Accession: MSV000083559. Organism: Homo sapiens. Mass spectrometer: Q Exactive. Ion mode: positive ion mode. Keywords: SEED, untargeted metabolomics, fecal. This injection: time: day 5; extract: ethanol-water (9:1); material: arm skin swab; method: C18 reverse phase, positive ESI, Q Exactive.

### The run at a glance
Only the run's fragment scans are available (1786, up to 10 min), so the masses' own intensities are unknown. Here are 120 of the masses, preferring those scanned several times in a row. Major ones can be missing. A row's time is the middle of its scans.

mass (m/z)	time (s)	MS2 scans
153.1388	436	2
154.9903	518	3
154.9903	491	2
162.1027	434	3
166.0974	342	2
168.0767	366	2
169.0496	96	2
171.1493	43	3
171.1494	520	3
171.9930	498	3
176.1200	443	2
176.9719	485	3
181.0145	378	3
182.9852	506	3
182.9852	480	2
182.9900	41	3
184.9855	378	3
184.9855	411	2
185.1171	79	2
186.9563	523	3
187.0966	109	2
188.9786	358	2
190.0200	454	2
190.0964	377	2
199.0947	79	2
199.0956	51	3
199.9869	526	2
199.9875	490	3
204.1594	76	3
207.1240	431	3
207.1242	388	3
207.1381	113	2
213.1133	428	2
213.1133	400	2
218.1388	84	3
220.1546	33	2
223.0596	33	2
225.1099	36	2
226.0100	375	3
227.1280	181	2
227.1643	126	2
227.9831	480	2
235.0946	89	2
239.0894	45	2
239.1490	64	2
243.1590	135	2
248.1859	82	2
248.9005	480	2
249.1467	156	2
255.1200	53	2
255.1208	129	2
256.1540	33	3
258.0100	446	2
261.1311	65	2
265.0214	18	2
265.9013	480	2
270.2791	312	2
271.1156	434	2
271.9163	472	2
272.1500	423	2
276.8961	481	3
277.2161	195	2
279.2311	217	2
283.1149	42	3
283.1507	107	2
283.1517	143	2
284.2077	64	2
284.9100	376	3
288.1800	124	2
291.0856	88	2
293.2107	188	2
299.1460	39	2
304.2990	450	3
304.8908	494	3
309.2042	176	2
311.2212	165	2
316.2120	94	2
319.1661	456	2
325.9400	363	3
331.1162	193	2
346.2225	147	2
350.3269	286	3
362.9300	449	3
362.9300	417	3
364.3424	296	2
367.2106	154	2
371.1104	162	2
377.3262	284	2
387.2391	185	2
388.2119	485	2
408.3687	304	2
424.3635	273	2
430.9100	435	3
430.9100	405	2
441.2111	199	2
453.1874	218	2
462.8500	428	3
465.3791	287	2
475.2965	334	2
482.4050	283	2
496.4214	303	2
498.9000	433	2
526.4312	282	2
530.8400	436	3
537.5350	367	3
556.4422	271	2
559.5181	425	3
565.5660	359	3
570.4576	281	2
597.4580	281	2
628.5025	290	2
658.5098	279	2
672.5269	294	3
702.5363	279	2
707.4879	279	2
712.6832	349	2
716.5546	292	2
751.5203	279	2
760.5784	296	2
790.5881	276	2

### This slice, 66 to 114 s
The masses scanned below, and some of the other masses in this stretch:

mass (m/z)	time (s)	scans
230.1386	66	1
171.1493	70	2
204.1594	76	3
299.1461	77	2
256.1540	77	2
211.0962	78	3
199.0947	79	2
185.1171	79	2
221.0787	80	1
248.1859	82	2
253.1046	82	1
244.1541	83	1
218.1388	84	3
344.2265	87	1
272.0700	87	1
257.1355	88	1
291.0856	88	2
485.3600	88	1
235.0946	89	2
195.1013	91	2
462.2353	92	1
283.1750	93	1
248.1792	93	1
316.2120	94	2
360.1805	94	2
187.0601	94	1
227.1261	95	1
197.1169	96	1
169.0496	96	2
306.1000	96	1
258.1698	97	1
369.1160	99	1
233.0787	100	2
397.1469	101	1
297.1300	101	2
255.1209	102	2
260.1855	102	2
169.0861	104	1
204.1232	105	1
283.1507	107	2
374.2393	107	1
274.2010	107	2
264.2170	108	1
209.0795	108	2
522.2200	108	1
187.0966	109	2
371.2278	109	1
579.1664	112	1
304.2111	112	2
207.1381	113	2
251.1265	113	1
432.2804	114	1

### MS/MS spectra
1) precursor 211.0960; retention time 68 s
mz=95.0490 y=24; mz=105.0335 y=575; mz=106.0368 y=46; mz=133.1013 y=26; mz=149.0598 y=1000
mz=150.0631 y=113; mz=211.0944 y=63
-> Assigned product ions: 149.0598 C9H9O2+, 105.0335 C7H5O+. [M+H]+ of C11H14O4; a weak lead is 2-(2-Hydroxyethoxy)ethyl benzoate, O=C(OCCOCCO)c1ccccc1 or something close to it. (p = 0.52). Class: Benzene and substituted derivatives.
Chance of each structure for C11H14O4 [M+H]+:
  2-(2-Hydroxyethoxy)ethyl benzoate, O=C(OCCOCCO)c1ccccc1: 0.44
  other: 0.56

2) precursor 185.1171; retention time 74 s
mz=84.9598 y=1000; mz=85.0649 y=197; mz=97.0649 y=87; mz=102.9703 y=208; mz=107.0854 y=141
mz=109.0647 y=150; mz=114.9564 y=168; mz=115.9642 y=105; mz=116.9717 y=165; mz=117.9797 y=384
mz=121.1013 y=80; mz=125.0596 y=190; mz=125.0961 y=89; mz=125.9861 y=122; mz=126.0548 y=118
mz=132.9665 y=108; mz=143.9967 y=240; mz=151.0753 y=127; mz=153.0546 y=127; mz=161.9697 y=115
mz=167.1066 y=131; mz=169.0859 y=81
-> Precursor loses H2O to 167.1066. Ion C10H17O3+, likely [M+H]+ of C10H16O3; structure open. Some main peaks are unassigned, so the spectrum may be mixed.

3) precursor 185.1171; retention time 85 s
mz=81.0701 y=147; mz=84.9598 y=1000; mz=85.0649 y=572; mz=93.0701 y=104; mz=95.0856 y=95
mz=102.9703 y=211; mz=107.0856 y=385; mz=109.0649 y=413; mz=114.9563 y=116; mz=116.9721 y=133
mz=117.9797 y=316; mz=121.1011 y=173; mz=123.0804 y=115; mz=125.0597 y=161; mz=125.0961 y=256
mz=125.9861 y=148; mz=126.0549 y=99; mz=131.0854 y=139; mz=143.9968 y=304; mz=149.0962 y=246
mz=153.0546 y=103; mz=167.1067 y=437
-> Precursor loses H2O to 167.1067, 2 H2O to 149.0962, C2H4O2 to 125.0961, CH2O2 + H2O to 121.1011. Assigned ions: 167.1067 C10H15O2+, 109.0649 C7H9O+, 107.0856 C8H11+, 85.0649 C5H9O+. Ion C10H17O3+, likely [M+H]+ of C10H16O3; structure open. (p = 0.84)

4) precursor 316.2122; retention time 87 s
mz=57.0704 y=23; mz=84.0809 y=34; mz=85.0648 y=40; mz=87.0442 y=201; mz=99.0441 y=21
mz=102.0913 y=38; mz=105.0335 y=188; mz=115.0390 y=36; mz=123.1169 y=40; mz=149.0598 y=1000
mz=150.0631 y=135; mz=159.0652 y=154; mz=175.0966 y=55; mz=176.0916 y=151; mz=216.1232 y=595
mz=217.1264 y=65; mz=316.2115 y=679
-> Ion C16H30NO5+, likely [M+H]+ of C16H29NO5; structure open. A better scan would help confirm this. (p = 0.91).
Chance of each structure for C16H29NO5 [M+H]+:
  COC(=O)CCC(=O)OCCN1C(C)(C)CC(O)CC1(C)C: 0.44
  C=C(CC(=O)OC)OOCCN1C(C)(C)CC(O)CC1(C)C: 0.05
  COC(=O)CCC(=O)OCCN1C(C)(C)CCC(O)C1(C)C: 0.03
  other: 0.48

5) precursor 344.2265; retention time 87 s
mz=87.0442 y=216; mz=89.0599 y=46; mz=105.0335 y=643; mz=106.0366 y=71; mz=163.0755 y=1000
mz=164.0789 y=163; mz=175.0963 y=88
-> Assigned product ions: 175.0963 C8H15O4+, 163.0755 C10H11O2+, 105.0335 C7H5O+, 89.0599 C4H9O2+, 87.0442 C4H7O2+. [M+NH4]+ of C14H30O8, probably heptaethylene glycol, OCCOCCOCCOCCOCCOCCOCCO. (p = 0.73).
Chance of each structure for C14H30O8 [M+NH4]+:
  heptaethylene glycol, OCCOCCOCCOCCOCCOCCOCCO: 0.73
  other: 0.27

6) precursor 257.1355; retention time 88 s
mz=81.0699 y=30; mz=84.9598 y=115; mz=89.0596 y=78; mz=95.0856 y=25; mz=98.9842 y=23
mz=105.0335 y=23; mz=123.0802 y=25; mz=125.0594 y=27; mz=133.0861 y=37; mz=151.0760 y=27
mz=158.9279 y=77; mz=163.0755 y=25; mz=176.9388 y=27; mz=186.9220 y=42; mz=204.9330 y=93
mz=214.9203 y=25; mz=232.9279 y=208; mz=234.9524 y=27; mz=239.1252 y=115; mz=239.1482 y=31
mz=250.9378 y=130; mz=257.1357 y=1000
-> Precursor loses H2O to 239.1252. Ion formula probably C11H22NaO5+. A better scan would help confirm this.

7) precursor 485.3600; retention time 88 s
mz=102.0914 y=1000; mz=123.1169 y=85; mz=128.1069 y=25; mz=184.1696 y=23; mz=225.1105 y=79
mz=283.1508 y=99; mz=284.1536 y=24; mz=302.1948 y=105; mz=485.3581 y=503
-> [M+H]+ of C26H48N2O6, probably CC1(C)CC(OC(=O)CCC(=O)OC2CC(C)(C)N(CCO)C(C)(C)C2)CC(C)(C)N1CCO. (p = 0.71). Class: Piperidines.
Chance of each structure for C26H48N2O6 [M+H]+:
  CC1(C)CC(OC(=O)CCC(=O)OC2CC(C)(C)N(CCO)C(C)(C)C2)CC(C)(C)N1CCO: 0.71
  CCON1C(C)(C)CC(OC(=O)CCC(=O)OC2CC(C)(C)N(OCC)C(C)(C)C2)CC1(C)C: 0.04
  other: 0.25

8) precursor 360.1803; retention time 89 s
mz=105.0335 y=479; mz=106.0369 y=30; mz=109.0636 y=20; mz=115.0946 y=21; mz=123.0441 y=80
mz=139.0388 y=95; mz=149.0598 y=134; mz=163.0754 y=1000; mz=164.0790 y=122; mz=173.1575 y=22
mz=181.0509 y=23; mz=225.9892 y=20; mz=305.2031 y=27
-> Tentatively Di(propylene glycol) dibenzoate, CC(COCC(C)OC(=O)c1ccccc1)OC(=O)c1ccccc1 (C20H22O5, [M+NH4]+). (p = 0.61). Class: Benzene and substituted derivatives.
Chance of each structure for C20H22O5 [M+NH4]+:
  Di(propylene glycol) dibenzoate, CC(COCC(C)OC(=O)c1ccccc1)OC(=O)c1ccccc1: 0.61
  2-(2-benzoyloxypropoxy)propyl benzoate, CC(COC(=O)c1ccccc1)OCC(C)OC(=O)c1ccccc1: 0.14
  2-(1-benzoyloxypropan-2-yloxy)propyl benzoate, CC(COC(=O)c1ccccc1)OC(C)COC(=O)c1ccccc1: 0.06
  3-(3-benzoyloxypropoxy)propyl benzoate, O=C(OCCCOCCCOC(=O)c1ccccc1)c1ccccc1: 0.04
  other: 0.15

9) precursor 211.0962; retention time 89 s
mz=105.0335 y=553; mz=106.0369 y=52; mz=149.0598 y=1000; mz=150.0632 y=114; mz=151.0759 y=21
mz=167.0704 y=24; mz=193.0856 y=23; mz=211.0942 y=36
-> Fragment formulas: 149.0598 C9H9O2+, 105.0335 C7H5O+. [M+H]+ of C11H14O4; a weak lead is 2-(2-Hydroxyethoxy)ethyl benzoate, O=C(OCCOCCO)c1ccccc1 or something close to it. (p = 0.52). Class: Benzene and substituted derivatives.
Chance of each structure for C11H14O4 [M+H]+:
  2-(2-Hydroxyethoxy)ethyl benzoate, O=C(OCCOCCO)c1ccccc1: 0.44
  other: 0.56

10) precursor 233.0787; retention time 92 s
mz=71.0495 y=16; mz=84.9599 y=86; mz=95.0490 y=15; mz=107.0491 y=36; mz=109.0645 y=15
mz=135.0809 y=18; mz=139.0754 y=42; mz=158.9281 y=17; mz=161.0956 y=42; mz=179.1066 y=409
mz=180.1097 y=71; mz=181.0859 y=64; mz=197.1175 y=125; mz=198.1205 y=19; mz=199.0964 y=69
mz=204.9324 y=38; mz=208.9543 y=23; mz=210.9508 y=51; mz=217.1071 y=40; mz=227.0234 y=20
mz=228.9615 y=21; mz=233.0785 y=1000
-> Ion formula probably C11H14NaO4+. A better scan would help confirm this.

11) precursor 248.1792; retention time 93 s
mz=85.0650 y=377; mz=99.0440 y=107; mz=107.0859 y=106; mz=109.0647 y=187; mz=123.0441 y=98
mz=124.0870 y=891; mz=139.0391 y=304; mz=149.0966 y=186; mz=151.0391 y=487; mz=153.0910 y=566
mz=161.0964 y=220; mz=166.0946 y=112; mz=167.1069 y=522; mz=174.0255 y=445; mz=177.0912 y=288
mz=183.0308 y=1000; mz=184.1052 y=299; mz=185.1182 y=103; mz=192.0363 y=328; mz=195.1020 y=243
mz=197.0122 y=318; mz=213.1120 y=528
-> Formula: undetermined. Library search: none.

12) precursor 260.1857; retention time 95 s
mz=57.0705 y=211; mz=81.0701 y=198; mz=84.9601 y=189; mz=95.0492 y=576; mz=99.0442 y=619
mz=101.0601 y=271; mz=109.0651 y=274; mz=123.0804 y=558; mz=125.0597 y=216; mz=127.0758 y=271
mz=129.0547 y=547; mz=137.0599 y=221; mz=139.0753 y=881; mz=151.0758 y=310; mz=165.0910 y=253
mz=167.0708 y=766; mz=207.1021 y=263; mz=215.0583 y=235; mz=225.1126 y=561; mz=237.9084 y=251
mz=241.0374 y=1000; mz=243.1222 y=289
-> Ion C13H26NO4+, likely [M+NH4]+ of C13H22O4; structure open. A better scan would help confirm this. (p = 0.76)

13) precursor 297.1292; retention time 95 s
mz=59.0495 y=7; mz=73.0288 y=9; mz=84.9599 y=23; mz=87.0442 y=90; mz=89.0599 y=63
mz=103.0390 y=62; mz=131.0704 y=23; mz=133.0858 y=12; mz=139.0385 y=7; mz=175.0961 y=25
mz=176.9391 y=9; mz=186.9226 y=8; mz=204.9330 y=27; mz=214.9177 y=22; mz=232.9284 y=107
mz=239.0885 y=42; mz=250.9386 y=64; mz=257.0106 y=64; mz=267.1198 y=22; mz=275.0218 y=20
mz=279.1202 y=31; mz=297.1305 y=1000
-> Precursor loses H2O to 279.1202, CH2O to 267.1198. Ion formula probably C13H22NaO6+. A better scan would help confirm this. (p = 0.52)

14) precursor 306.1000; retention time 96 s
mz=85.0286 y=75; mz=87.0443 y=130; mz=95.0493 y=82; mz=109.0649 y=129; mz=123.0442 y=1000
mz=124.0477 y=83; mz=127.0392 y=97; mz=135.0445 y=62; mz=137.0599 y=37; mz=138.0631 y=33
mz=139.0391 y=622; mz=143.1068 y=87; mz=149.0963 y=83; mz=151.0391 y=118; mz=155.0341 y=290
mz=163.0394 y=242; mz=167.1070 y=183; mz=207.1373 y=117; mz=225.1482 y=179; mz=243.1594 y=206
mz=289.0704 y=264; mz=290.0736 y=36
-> Small ions: 87.0443 C4H7O2+, 85.0286 C4H5O2+. Candidate ion formulas, none certain: C12H20NO6S+, score 0.39. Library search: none.

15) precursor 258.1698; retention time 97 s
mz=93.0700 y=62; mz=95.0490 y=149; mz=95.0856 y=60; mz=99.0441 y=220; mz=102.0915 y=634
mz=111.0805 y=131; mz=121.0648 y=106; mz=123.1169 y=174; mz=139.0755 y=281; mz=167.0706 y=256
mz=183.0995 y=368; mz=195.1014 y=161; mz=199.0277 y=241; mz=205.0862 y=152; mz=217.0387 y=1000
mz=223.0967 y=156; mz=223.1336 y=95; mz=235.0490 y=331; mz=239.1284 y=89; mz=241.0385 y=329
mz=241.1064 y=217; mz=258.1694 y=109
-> Ion formula probably C13H24NO4+. A better scan would help confirm this.

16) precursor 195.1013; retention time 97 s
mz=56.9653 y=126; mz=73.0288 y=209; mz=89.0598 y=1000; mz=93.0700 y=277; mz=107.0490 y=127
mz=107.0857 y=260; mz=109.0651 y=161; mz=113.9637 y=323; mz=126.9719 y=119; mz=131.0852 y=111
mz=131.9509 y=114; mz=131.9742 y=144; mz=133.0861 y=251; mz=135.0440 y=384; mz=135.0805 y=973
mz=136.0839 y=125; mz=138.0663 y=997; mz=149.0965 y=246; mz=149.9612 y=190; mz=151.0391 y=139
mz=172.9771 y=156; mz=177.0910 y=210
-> Precursor loses H2O to 177.0910, CH2O2 to 149.0965, C2H4O2 to 135.0805, CH2O2 + H2O to 131.0852. Fragment formulas: 135.0805 C9H11O+, 135.0440 C8H7O2+, 107.0857 C8H11+, 93.0700 C7H9+. Ion C11H15O3+, likely [M+H]+ of C11H14O3; structure open. (p = 0.72)

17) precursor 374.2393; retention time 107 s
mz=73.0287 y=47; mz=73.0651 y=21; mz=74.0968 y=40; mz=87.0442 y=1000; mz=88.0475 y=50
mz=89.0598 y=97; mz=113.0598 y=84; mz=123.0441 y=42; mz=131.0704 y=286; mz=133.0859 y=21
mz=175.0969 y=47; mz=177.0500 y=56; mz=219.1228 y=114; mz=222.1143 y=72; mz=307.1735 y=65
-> Assigned ions: 131.0704 C6H11O3+, 87.0442 C4H7O2+. Ion formula probably C15H36NO9+. (p = 0.66).
Chance of each structure for C15H32O9 [M+NH4]+:
  COC(O)COCCOCCOCCOCCOCCOCCO: 0.41
  other: 0.59

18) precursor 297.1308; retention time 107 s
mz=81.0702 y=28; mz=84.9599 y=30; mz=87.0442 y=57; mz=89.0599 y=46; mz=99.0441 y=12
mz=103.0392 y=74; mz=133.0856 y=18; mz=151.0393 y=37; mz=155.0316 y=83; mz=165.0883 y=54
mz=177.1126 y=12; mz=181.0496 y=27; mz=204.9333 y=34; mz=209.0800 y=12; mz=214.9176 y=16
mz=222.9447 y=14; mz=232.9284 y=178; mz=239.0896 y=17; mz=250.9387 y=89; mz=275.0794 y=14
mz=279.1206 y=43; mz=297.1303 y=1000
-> Precursor loses H2O to 279.1206, C5H8O4 to 165.0883. Assigned ions: 155.0316 C5H8NaO4+, 103.0392 C4H7O3+. Ion C13H22NaO6+, likely [M+Na]+ of C13H22O6; structure open. (p = 0.75)

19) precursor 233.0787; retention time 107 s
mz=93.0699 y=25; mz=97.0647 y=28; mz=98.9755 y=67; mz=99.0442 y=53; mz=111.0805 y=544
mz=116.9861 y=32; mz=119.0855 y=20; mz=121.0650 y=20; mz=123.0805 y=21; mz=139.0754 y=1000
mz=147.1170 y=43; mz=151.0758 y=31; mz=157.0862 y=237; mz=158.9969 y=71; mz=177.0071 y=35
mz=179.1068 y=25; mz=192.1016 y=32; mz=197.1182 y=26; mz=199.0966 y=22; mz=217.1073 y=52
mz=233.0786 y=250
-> Assigned ions: 157.0862 C8H13O3+, 139.0754 C8H11O2+, 111.0805 C7H11O+, 99.0442 C5H7O2+. Ion C11H14NaO4+, likely [M+Na]+ of C11H14O4; structure open. (p = 0.78)

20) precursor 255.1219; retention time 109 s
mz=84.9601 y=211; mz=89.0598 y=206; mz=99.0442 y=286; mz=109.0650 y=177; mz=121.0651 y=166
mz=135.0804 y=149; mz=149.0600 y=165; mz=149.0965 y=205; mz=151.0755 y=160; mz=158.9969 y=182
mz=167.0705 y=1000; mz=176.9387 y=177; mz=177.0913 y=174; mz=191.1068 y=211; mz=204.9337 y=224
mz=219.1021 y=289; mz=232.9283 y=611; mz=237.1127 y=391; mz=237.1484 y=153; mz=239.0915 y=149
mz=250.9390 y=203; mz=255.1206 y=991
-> Precursor loses H2O to 237.1127, 2 H2O to 219.1021, CH2O2 + H2O to 191.1068, C6H10O4 to 109.0650. Small ions: 89.0598 C4H9O2+. Possible markers: 89.0598 (polyethylene glycol unit). Formula: undetermined. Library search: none.

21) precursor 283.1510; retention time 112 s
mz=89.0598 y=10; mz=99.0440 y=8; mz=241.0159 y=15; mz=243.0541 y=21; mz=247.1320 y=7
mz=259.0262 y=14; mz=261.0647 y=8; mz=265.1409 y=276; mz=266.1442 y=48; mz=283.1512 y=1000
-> Precursor loses H2O to 265.1409. Ion C13H24NaO5+, likely [M+Na]+ of C13H24O5; structure open. (p = 0.78)

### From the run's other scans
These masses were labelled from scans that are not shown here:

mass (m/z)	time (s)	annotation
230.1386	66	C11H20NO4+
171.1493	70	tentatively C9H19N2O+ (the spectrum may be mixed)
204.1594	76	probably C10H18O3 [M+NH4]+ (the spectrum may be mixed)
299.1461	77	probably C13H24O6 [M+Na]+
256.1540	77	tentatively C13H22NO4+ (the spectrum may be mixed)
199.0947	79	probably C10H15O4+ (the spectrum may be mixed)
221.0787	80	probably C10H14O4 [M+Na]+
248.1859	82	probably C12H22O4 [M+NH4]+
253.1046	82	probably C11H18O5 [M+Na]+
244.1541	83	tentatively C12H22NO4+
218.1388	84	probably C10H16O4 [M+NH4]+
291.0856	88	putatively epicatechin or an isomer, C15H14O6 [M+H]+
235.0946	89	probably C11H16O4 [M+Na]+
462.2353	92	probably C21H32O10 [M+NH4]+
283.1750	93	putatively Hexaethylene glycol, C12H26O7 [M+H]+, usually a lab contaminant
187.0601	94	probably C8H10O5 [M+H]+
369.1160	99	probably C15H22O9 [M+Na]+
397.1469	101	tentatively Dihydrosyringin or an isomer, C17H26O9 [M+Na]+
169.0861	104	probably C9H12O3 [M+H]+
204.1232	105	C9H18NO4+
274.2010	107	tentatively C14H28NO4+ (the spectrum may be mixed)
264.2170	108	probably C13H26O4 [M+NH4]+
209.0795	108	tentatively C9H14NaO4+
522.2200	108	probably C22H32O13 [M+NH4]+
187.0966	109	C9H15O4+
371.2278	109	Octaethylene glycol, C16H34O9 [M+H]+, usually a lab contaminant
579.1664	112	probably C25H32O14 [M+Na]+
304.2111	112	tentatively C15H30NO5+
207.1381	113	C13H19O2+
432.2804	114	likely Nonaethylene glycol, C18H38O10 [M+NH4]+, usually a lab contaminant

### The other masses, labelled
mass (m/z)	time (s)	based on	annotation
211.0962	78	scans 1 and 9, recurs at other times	tentatively 2-(2-Hydroxyethoxy)ethyl benzoate or an isomer, C11H14O4 [M+H]+, usually a lab contaminant (perhaps background, or a peak's tail)
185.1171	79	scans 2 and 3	probably C10H16O3 [M+H]+ (the spectrum may be mixed)
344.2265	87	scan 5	likely heptaethylene glycol, C14H30O8 [M+NH4]+, usually a lab contaminant
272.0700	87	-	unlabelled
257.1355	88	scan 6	tentatively C11H22NaO5+
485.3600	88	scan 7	likely CC1(C)CC(OC(=O)CCC(=O)OC2CC(C)(C)N(CCO)C(C)(C)C2)CC(C)(C)N1CCO, C26H48N2O6 [M+H]+, usually a lab contaminant
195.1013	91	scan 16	probably C11H14O3 [M+H]+
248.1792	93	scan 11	unlabelled
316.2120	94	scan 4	probably C16H29NO5 [M+H]+
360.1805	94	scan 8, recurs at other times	tentatively Di(propylene glycol) dibenzoate, C20H22O5 [M+NH4]+, usually a lab contaminant (perhaps background, or a peak's tail)
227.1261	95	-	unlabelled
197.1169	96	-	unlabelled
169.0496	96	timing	probably [M+H-H2O]+ of the molecule that gives 187.0601 (C8H10O5)
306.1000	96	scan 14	unlabelled
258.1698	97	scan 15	tentatively C13H24NO4+
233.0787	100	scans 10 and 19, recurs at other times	probably C11H14O4 [M+Na]+ (perhaps background, or a peak's tail)
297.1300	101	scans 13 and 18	probably C13H22O6 [M+Na]+
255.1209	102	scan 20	unlabelled
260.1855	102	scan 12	probably C13H22O4 [M+NH4]+
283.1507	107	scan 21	probably C13H24O5 [M+Na]+
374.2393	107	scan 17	tentatively C15H36NO9+
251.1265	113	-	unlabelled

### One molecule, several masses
- At 94 s, 2 masses probably come from one molecule, C8H10O5: 187.0601 [M+H]+ and 169.0496 [M+H-H2O]+.